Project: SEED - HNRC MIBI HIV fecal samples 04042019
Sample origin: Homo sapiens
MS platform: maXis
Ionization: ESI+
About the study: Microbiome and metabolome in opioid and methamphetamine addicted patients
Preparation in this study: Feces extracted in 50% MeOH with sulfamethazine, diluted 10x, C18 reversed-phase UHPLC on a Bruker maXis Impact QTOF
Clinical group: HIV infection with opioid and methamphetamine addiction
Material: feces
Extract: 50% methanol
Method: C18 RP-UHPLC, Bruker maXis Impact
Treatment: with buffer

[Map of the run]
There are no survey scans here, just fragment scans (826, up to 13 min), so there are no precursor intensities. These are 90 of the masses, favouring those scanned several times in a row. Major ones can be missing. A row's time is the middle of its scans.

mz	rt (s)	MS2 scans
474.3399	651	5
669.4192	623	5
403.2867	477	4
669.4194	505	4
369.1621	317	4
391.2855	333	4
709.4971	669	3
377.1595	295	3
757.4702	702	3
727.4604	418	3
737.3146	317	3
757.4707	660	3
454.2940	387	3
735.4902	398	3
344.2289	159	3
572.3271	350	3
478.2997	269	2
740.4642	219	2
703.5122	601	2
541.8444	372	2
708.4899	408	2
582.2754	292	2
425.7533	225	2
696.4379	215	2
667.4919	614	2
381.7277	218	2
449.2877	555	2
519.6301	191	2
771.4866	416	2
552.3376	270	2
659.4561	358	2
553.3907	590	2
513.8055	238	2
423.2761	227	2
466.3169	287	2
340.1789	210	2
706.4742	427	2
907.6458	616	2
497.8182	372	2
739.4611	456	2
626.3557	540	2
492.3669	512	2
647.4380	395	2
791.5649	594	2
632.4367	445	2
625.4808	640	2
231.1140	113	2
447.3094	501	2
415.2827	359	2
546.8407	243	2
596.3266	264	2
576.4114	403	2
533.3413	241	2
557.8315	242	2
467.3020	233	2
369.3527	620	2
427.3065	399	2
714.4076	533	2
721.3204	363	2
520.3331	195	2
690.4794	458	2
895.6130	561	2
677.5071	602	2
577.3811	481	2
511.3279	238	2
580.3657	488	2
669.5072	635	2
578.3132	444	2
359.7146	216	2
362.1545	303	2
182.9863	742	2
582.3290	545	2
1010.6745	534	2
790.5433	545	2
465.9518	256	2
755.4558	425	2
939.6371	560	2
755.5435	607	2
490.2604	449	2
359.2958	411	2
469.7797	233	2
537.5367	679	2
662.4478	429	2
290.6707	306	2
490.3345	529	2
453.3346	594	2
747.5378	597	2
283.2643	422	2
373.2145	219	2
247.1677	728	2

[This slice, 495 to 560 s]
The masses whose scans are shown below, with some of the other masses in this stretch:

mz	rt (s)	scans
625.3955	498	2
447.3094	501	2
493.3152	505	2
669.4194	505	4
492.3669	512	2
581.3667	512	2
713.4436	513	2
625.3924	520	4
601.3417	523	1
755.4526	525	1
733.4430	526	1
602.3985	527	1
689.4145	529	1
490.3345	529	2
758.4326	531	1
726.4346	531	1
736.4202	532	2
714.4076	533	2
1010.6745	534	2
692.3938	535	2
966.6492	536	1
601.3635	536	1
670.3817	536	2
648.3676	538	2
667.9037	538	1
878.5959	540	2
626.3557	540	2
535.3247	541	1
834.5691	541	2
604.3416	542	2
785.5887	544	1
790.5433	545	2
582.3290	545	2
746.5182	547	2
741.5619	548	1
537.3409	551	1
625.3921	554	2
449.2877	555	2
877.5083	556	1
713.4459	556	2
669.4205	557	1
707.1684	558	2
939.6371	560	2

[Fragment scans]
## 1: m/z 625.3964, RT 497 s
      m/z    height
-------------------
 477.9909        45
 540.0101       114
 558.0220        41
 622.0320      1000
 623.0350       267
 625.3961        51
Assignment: Tentative composition C32H58NaO10+. Another ion of the same compound would help confirm this. Some main peaks are unassigned, so the spectrum may be mixed.

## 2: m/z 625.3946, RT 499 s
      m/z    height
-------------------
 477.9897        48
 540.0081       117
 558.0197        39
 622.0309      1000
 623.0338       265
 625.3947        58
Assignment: The ion is C32H58NaO10+. Another ion of the same compound would help confirm this. Some main peaks are unassigned, so the spectrum may be mixed.

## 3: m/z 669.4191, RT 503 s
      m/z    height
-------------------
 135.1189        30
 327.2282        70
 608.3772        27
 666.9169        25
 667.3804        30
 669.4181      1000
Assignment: Tentative composition C34H62NaO11+. Another ion of the same compound would help confirm this.

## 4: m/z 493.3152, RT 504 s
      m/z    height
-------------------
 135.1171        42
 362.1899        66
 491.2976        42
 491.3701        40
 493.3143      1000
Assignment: The ion is C26H46NaO7+. Another ion of the same compound would help confirm this.

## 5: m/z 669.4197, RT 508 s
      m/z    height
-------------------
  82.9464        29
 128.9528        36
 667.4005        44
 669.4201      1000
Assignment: Tentative composition C34H62NaO11+. Another ion of the same compound would help confirm this.

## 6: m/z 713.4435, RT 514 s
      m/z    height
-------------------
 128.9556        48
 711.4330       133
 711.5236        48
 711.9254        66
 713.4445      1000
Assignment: Tentative composition C36H66NaO12+. Another ion of the same compound would help confirm this.

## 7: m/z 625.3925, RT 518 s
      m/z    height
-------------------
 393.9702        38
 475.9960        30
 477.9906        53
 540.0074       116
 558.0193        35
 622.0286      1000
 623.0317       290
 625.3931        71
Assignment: Tentative composition C32H58NaO10+. Another ion of the same compound would help confirm this. Some main peaks are unassigned, so the spectrum may be mixed.

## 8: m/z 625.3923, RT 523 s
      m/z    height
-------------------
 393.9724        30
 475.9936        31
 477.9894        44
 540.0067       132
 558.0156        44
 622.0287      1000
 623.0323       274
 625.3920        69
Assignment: Tentative composition C32H58NaO10+. Another ion of the same compound would help confirm this. Some main peaks are unassigned, so the spectrum may be mixed.

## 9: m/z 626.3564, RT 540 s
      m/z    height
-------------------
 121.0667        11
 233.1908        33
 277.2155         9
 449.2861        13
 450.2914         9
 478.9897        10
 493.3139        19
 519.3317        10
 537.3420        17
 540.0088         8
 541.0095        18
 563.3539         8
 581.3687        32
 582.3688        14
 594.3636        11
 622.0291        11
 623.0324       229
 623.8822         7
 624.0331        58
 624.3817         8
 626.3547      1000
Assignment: Tentative composition C32H52NO11+. A better scan would help confirm this.

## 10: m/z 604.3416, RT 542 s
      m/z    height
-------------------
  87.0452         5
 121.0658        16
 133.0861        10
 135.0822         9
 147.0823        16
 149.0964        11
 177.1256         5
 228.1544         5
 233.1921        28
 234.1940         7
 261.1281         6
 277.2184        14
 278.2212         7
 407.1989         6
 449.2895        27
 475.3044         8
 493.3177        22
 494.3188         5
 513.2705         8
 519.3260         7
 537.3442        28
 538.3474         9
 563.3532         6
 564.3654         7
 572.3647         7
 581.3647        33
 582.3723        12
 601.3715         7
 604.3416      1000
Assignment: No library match. No confident formula. Precursor loses C5H7NO3 to 475.3044. Small ions: 135.0822 C9H11O+, 87.0452 C4H7O2+.

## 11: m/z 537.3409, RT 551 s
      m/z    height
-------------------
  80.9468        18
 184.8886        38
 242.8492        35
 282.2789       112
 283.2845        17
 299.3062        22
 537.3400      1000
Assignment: The ion is C28H50NaO8+. Another ion of the same compound would help confirm this.

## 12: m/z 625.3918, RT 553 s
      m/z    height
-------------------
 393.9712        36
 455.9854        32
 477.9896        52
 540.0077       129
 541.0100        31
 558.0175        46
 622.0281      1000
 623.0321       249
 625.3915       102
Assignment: Tentative composition C32H58NaO10+. Another ion of the same compound would help confirm this. Some main peaks are unassigned, so the spectrum may be mixed.

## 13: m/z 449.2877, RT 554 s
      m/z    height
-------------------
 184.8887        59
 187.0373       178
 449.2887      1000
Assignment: [M+Na]+ of C24H42O6; best candidate, uncertain: CC(C)(C)CC(C)(C)c1ccc(OCCOCCOCCOCCOCCO)cc1. Another ion of the same compound would help confirm this.

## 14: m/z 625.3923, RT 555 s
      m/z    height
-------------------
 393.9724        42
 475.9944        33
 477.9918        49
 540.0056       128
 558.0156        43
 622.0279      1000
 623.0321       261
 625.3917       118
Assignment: Tentative composition C32H58NaO10+. Another ion of the same compound would help confirm this. Some main peaks are unassigned, so the spectrum may be mixed.

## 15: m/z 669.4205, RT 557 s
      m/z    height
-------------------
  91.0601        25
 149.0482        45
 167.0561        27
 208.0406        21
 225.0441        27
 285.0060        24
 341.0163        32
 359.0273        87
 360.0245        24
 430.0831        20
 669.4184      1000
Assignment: Tentative composition C34H62NaO11+. Another ion of the same compound would help confirm this.

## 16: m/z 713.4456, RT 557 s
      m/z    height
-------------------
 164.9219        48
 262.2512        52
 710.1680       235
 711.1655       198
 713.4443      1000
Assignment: Tentative composition C36H66NaO12+. Another ion of the same compound would help confirm this.

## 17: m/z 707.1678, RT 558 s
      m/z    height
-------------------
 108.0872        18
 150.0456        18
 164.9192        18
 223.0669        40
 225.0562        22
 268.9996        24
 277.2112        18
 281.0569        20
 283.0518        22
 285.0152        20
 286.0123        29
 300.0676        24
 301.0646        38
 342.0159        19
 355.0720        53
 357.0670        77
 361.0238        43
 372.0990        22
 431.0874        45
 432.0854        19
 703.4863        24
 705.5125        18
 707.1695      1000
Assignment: Likely siloxane background ion. A better scan would help confirm this.

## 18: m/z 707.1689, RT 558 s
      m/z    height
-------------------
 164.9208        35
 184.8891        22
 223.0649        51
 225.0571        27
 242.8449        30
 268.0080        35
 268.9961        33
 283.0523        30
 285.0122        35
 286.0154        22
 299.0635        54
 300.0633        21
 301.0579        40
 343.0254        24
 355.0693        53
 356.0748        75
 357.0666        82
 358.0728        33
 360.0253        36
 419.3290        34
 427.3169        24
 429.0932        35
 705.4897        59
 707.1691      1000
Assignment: Likely siloxane background ion. A better scan would help confirm this.

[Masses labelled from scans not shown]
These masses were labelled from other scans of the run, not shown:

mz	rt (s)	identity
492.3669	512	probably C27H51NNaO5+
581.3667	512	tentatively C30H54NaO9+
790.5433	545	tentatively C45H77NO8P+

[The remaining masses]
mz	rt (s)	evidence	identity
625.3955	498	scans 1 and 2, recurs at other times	tentatively C32H58NaO10+ (the spectrum may be mixed) (perhaps background, or a peak's tail)
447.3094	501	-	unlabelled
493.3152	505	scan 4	probably C26H46NaO7+
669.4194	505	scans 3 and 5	tentatively C34H62NaO11+
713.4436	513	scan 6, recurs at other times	tentatively C36H66NaO12+ (perhaps background, or a peak's tail)
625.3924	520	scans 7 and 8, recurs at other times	tentatively C32H58NaO10+ (the spectrum may be mixed) (perhaps background, or a peak's tail)
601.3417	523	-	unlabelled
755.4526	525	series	likely an ethoxylated polymer, one of a series with steps of C2H4O
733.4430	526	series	likely an ethoxylated polymer, one of a series with steps of C2H4O
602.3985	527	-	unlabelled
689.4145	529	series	likely an ethoxylated polymer, one of a series with steps of C2H4O
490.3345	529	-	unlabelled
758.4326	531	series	likely an ethoxylated polymer, one of a series with steps of C2H4O
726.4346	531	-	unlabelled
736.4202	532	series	likely an ethoxylated polymer, one of a series with steps of C2H4O
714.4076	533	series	likely an ethoxylated polymer, one of a series with steps of C2H4O
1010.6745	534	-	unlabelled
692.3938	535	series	likely an ethoxylated polymer, one of a series with steps of C2H4O
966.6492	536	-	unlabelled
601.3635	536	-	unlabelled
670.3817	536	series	likely an ethoxylated polymer, one of a series with steps of C2H4O
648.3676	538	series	likely an ethoxylated polymer, one of a series with steps of C2H4O
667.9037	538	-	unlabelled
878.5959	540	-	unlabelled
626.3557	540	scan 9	tentatively C32H52NO11+, in a PEG-type series, so probably a contaminant
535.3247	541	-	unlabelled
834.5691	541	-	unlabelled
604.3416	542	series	likely an ethoxylated polymer, one of a series with steps of C2H4O
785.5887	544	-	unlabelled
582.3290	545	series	likely an ethoxylated polymer, one of a series with steps of C2H4O
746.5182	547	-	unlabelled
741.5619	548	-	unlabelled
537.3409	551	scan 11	probably C28H50NaO8+
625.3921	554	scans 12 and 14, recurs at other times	tentatively C32H58NaO10+ (the spectrum may be mixed) (perhaps background, or a peak's tail)
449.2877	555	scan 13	tentatively CC(C)(C)CC(C)(C)c1ccc(OCCOCCOCCOCCOCCO)cc1, C24H42O6 [M+Na]+, usually a lab contaminant
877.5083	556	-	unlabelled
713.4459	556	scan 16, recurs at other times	tentatively C36H66NaO12+ (perhaps background, or a peak's tail)
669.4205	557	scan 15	tentatively C34H62NaO11+
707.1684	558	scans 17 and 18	probably a siloxane background ion
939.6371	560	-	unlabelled